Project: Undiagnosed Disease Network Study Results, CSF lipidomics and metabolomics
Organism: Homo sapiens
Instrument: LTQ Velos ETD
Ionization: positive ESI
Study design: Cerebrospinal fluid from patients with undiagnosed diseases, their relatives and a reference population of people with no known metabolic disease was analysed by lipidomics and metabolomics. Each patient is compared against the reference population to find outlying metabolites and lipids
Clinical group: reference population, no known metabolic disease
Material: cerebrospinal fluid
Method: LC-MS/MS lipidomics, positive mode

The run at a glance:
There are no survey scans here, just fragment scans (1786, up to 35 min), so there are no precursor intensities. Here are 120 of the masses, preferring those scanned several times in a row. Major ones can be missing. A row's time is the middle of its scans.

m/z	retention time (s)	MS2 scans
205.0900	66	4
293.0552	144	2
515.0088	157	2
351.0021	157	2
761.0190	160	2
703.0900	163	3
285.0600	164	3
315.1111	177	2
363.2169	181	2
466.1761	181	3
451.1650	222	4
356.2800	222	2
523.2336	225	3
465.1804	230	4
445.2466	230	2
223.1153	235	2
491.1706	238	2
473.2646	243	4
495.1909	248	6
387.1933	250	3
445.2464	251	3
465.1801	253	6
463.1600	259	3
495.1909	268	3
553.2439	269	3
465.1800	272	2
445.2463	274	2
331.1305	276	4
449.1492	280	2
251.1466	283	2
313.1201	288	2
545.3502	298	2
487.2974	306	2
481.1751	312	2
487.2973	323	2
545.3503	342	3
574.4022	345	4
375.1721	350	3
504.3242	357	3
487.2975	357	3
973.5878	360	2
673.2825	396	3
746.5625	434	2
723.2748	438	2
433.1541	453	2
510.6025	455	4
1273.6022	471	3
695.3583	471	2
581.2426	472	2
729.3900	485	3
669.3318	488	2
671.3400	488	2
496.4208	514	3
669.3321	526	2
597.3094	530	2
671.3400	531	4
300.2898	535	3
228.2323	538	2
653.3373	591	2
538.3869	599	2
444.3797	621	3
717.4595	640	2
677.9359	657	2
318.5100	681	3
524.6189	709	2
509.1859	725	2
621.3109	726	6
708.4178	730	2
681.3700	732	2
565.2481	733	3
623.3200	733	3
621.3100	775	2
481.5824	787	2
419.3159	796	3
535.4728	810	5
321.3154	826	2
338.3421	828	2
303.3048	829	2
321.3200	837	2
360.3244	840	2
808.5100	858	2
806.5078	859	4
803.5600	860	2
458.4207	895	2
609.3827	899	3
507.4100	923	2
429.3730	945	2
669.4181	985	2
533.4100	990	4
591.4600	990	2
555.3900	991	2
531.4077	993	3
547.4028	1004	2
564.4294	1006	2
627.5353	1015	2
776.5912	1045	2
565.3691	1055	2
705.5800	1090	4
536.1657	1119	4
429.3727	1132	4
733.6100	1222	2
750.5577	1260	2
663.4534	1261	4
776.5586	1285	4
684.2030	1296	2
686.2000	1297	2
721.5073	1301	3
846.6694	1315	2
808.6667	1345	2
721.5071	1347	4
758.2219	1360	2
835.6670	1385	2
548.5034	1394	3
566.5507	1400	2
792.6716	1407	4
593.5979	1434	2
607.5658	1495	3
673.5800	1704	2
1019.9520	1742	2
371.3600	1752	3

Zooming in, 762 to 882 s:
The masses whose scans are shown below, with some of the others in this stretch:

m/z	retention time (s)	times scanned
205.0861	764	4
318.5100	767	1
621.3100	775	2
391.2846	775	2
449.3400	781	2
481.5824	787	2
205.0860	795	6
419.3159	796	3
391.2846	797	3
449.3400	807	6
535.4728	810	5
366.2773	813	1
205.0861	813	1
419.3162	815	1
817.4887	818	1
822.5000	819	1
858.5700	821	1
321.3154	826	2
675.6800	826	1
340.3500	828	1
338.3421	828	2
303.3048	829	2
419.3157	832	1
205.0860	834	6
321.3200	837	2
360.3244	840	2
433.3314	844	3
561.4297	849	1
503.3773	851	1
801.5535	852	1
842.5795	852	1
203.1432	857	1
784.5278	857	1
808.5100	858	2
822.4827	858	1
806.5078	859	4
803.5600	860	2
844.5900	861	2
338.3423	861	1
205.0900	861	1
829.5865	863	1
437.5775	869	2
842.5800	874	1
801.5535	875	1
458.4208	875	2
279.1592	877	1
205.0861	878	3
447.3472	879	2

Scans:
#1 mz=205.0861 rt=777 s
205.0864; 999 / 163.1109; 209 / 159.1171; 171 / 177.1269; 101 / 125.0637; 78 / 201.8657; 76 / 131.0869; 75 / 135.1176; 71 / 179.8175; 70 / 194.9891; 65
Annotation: Best ion formula, uncertain: C12H13O3+. This scan alone may not settle the call.

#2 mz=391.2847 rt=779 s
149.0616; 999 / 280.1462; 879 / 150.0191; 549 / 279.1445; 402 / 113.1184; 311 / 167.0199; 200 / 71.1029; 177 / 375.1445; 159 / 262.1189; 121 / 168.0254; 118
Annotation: Best ion formula, uncertain: C24H39O4+. This scan alone may not settle the call. Some main peaks are unassigned, so the spectrum may be mixed.

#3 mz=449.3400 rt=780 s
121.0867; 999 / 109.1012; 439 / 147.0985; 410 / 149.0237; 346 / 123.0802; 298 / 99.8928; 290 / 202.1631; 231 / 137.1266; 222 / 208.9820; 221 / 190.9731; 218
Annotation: By mass alone: 123.0802 C8H11O+, 109.1012 C8H13+.

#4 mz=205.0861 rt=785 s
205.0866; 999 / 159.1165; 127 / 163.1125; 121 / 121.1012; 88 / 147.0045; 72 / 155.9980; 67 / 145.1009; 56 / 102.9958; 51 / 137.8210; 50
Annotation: Best ion formula, uncertain: C12H13O3+. This scan alone may not settle the call.

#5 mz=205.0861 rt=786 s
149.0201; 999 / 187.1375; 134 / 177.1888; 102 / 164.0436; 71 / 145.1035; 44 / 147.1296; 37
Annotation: Best ion formula, uncertain: C12H13O3+. Some main peaks are unassigned, so the spectrum may be mixed.

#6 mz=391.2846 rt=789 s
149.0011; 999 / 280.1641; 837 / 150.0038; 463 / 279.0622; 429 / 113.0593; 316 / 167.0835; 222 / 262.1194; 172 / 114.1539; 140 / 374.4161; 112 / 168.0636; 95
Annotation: Best ion formula, uncertain: C24H39O4+. Some main peaks are unassigned, so the spectrum may be mixed.

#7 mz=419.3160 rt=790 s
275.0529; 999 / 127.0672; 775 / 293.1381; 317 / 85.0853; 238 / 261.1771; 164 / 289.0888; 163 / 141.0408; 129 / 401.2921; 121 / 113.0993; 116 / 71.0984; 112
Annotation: The ion is C26H43O4+. This scan alone may not settle the call. Some main peaks are unassigned, so the spectrum may be mixed.

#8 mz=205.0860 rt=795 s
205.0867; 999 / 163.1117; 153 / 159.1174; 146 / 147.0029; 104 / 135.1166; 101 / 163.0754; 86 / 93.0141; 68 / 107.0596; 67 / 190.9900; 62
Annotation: Best ion formula, uncertain: C12H13O3+. This scan alone may not settle the call.

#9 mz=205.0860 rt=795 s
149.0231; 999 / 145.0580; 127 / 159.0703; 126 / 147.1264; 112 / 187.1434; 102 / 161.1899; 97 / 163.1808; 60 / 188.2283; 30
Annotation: C12H13O3+; most likely C12H12O3 as [M+H]+. No structure assigned. Confidence 0.79.
Fragment ions: 149.0231 C8H5O3+ (C4H8 lost)

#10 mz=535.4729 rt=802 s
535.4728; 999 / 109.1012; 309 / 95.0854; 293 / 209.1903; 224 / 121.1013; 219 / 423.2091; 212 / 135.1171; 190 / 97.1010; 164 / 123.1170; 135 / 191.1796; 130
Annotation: Best ion formula, uncertain: C34H63O4+.
Fragment ions: 95.0854 C7H11+ | 97.1010 C7H13+ | 109.1012 C8H13+ | 121.1013 C9H13+ | 123.1170 C9H15+ | 135.1171 C10H15+ | 191.1796 C14H23+ | 209.1903 C14H25O+ | 535.4728 precursor

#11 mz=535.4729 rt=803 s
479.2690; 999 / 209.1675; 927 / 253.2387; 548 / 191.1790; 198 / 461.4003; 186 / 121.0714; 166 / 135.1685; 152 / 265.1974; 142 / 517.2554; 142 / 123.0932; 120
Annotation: The ion is C34H63O4+. This scan alone may not settle the call.

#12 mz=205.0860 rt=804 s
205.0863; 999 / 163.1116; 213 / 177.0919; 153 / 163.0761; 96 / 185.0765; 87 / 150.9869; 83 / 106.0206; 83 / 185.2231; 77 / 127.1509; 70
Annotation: Best ion formula, uncertain: C12H13O3+.

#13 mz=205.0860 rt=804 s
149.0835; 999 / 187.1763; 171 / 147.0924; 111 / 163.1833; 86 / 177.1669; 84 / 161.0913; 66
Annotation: Best ion formula, uncertain: C12H13O3+. This scan alone may not settle the call. Some main peaks are unassigned, so the spectrum may be mixed.

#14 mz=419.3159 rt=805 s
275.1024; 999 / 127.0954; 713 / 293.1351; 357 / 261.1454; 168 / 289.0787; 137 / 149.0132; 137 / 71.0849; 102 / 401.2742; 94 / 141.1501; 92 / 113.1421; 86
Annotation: Best ion formula, uncertain: C26H43O4+. Some main peaks are unassigned, so the spectrum may be mixed.

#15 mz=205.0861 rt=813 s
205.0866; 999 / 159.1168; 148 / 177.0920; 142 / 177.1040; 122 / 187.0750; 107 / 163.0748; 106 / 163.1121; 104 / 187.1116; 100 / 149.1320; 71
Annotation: Best ion formula, uncertain: C12H13O3+.

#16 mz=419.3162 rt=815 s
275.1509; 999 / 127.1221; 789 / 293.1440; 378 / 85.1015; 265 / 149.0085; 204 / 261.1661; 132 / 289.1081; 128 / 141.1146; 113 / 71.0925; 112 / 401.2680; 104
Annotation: Best ion formula, uncertain: C26H43O4+. This scan alone may not settle the call. Some main peaks are unassigned, so the spectrum may be mixed.

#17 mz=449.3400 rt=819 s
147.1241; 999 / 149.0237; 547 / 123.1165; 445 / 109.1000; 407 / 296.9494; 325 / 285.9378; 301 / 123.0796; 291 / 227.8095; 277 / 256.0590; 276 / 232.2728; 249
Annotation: By mass alone: 147.1241 C5H15N4O+, 123.1165 C9H15+.

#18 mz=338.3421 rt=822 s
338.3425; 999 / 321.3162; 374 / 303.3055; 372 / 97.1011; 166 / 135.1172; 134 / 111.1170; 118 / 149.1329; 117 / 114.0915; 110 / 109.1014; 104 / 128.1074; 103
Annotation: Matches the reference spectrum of FA 22:1 amide: C22H43NO, ion [M+H]+. (fatty acid amide).
Fragment ions: 97.1011 C7H13+ | 109.1014 C8H13+ | 111.1170 C8H15+ | 114.0915 C6H12NO+ | 128.1074 C7H14NO+ | 135.1172 C10H15+ | 149.1329 C11H17+ | 303.3055 C22H39+ (H2O + NH3 lost) | 321.3162 C22H41O+ (NH3 lost) | 338.3425 precursor

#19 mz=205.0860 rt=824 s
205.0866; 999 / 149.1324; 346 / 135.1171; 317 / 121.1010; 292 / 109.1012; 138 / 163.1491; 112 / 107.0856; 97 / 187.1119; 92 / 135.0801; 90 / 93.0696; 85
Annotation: The ion is C12H13O3+.

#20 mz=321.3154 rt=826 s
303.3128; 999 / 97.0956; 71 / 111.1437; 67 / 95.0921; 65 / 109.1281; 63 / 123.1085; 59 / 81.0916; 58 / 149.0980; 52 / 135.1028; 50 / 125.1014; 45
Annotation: Comes out with scan 18, and the two masses fit one molecule, C22H43NO, as [M+H]+ there and [M+H-NH3]+ here. The ion is then C22H41O+.

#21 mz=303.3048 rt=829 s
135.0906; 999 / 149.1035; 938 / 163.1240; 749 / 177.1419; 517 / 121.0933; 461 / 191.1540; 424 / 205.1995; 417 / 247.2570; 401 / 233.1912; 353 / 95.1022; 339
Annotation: The ion is C22H39+. This scan alone may not settle the call. Some main peaks are unassigned, so the spectrum may be mixed.

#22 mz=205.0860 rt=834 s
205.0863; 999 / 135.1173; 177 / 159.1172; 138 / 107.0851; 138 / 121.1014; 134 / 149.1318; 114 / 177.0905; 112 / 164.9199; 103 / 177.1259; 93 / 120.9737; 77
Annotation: The ion is C12H13O3+. This scan alone may not settle the call.

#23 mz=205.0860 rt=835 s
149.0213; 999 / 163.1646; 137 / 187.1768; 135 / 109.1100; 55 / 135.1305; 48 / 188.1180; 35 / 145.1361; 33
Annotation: The ion is C12H13O3+. This scan alone may not settle the call. Some main peaks are unassigned, so the spectrum may be mixed.

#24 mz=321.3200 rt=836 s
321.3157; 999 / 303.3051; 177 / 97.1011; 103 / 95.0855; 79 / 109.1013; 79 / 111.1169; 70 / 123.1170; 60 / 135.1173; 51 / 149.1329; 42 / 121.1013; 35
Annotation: By mass alone: 121.1013 C9H13+, 111.1169 C8H15+, 109.1013 C8H13+, 97.1011 C7H13+, 95.0855 C7H11+.

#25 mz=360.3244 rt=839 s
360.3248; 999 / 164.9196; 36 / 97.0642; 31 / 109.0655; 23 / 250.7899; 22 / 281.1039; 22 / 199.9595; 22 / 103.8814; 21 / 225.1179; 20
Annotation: Best ion formula, uncertain: C22H43NNaO+. This ion alone may not settle the call.

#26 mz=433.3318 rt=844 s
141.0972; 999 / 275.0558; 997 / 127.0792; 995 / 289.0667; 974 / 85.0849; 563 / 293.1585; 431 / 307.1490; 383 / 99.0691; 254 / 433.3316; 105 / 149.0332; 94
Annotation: Best ion formula, uncertain: C27H45O4+. This scan alone may not settle the call. Some main peaks are unassigned, so the spectrum may be mixed.

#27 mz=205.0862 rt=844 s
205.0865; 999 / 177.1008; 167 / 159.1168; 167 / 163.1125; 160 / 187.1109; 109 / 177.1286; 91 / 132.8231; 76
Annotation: Best ion formula, uncertain: C12H13O3+. This scan alone may not settle the call.

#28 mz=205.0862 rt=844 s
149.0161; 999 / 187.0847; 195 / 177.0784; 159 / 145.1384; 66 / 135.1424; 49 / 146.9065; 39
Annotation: The ion is C12H13O3+. This scan alone may not settle the call. Some main peaks are unassigned, so the spectrum may be mixed.

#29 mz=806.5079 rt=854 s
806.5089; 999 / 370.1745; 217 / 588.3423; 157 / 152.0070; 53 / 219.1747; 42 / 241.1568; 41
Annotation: Tentatively CC(C)Cc1cc(Cn2c(=O)n(Cc3cc(CC(C)C)c(O)c(C(C)(C)C)c3)c(=O)n(Cc3cc(CC(C)C)c(O)c(C(C)(C)C)c3)c2=O)cc(C(C)(C)C)c1O or a related isomer (C48H69N3O6, [M+Na]+). Confidence 0.51. Likely class: Benzene and substituted derivatives.
Fragment ions: 152.0070 C3H3N3NaO3+ | 219.1747 C15H23O+ | 241.1568 C15H22NaO+ | 370.1745 C18H25N3NaO4+ | 806.5089 precursor

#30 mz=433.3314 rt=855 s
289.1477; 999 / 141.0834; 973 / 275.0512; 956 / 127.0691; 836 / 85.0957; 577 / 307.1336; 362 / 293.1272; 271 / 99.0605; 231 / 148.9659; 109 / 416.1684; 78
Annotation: Best ion formula, uncertain: C27H45O4+. This scan alone may not settle the call. Some main peaks are unassigned, so the spectrum may be mixed.

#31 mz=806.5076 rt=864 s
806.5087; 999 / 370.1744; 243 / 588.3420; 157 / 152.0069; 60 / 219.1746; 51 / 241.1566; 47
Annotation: Tentatively CC(C)Cc1cc(Cn2c(=O)n(Cc3cc(CC(C)C)c(O)c(C(C)(C)C)c3)c(=O)n(Cc3cc(CC(C)C)c(O)c(C(C)(C)C)c3)c2=O)cc(C(C)(C)C)c1O or a related isomer (C48H69N3O6, [M+Na]+). Confidence 0.51. Likely class: Benzene and substituted derivatives.
Fragment ions: 152.0069 C3H3N3NaO3+ | 219.1746 C15H23O+ | 241.1566 C15H22NaO+ | 370.1744 C18H25N3NaO4+ | 806.5087 precursor

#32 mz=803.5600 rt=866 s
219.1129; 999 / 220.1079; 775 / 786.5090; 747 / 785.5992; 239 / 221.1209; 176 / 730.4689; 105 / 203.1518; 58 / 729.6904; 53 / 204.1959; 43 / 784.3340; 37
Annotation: Best ion formula, uncertain: C48H73N4O6+. What was isolated is the M+2 isotope of that ion. Confidence 0.52.

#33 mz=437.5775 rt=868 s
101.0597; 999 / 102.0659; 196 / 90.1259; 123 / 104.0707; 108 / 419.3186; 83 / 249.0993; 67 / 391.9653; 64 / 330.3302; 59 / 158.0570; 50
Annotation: By mass alone: 104.0707 C4H10NO2+, 101.0597 C5H9O2+.

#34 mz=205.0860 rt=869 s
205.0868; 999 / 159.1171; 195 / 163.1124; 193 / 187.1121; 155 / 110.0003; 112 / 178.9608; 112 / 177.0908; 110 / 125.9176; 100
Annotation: Best ion formula, uncertain: C12H13O3+. This scan alone may not settle the call.

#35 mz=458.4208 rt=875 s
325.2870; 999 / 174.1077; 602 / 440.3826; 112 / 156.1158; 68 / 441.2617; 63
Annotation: The ion is C27H56NO4+. This scan alone may not settle the call.

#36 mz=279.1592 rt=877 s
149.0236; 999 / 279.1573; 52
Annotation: C16H23O4+; most likely C16H22O4 as [M+H]+. No structure assigned. Confidence 0.89. Likely class: Benzene and substituted derivatives.
Fragment ions: 149.0236 C8H5O3+ (C8H18O lost) | 279.1573 precursor

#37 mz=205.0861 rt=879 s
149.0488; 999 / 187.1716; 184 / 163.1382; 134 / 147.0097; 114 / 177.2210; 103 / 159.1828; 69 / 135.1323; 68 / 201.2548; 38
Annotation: The ion is C12H13O3+. This scan alone may not settle the call. Some main peaks are unassigned, so the spectrum may be mixed.

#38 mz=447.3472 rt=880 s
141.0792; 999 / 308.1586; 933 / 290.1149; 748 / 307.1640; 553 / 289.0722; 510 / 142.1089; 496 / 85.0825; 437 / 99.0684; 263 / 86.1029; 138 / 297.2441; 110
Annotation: Best ion formula, uncertain: C28H47O4+. This scan alone may not settle the call. Some main peaks are unassigned, so the spectrum may be mixed.

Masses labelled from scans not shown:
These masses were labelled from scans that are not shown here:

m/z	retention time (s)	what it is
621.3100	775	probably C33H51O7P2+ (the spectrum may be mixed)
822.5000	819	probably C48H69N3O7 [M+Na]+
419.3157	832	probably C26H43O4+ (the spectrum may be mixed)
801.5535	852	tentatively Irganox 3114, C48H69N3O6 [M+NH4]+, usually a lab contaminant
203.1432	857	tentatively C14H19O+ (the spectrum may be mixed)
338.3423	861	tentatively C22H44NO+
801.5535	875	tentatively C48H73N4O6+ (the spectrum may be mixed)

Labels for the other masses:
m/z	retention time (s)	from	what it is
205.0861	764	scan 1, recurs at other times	tentatively C12H13O3+ (perhaps background, or a peak's tail)
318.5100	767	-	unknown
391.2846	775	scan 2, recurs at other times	tentatively C24H39O4+ (the spectrum may be mixed) (perhaps background, or a peak's tail)
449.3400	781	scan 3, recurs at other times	unknown (perhaps background, or a peak's tail)
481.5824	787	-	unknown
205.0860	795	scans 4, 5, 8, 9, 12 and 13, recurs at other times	probably C12H12O3 [M+H]+ (perhaps background, or a peak's tail)
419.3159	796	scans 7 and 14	probably C26H43O4+ (the spectrum may be mixed)
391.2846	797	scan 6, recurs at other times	tentatively C24H39O4+ (the spectrum may be mixed) (perhaps background, or a peak's tail)
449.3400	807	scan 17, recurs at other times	unknown (perhaps background, or a peak's tail)
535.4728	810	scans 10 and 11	tentatively C34H63O4+
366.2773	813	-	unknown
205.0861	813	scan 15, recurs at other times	tentatively C12H13O3+ (perhaps background, or a peak's tail)
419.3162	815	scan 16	tentatively C26H43O4+ (the spectrum may be mixed)
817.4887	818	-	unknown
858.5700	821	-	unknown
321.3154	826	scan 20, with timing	probably [M+H-NH3]+ of the molecule that gives 338.3421 (putatively FA 22:1 amide), usually a lab contaminant
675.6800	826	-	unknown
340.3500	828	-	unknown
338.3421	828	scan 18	putatively FA 22:1 amide, C22H43NO [M+H]+, usually a lab contaminant
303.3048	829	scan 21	probably C22H39+ (the spectrum may be mixed)
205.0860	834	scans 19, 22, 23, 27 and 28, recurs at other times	probably C12H13O3+ (perhaps background, or a peak's tail)
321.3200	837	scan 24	unknown
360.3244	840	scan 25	tentatively C22H43NNaO+
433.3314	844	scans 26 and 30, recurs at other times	tentatively C27H45O4+ (the spectrum may be mixed) (perhaps background, or a peak's tail)
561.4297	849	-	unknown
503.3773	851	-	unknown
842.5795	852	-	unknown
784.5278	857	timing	probably [M+H]+ of the molecule that gives 806.5078 (C48H69N3O6), usually a lab contaminant
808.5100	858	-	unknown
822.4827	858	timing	probably [M+K]+ of the molecule that gives 806.5078 (C48H69N3O6), usually a lab contaminant
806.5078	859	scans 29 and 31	tentatively CC(C)Cc1cc(Cn2c(=O)n(Cc3cc(CC(C)C)c(O)c(C(C)(C)C)c3)c(=O)n(Cc3cc(CC(C)C)c(O)c(C(C)(C)C)c3)c2=O)cc(C(C)(C)C)c1O or an isomer, C48H69N3O6 [M+Na]+, usually a lab contaminant
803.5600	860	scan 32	perhaps an isotope peak of C48H73N4O6+
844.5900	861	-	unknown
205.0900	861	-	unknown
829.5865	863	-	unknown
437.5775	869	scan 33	unknown
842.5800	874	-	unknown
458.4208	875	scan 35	probably C27H56NO4+
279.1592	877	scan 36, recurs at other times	probably C16H22O4 [M+H]+ (perhaps background, or a peak's tail)
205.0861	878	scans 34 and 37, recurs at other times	tentatively C12H13O3+ (perhaps background, or a peak's tail)
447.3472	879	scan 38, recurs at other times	tentatively C28H47O4+ (the spectrum may be mixed) (perhaps background, or a peak's tail)

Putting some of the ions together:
- At 828 s, 2 masses probably come from one molecule, putatively FA 22:1 amide (C22H43NO), usually a lab contaminant: 338.3421 [M+H]+ and 321.3154 [M+H-NH3]+.
- At 859 s, 3 masses probably come from one molecule, tentatively CC(C)Cc1cc(Cn2c(=O)n(Cc3cc(CC(C)C)c(O)c(C(C)(C)C)c3)c(=O)n(Cc3cc(CC(C)C)c(O)c(C(C)(C)C)c3)c2=O)cc(C(C)(C)C)c1O or an isomer (C48H69N3O6), usually a lab contaminant: 806.5078 [M+Na]+, 784.5278 [M+H]+ and 822.4827 [M+K]+.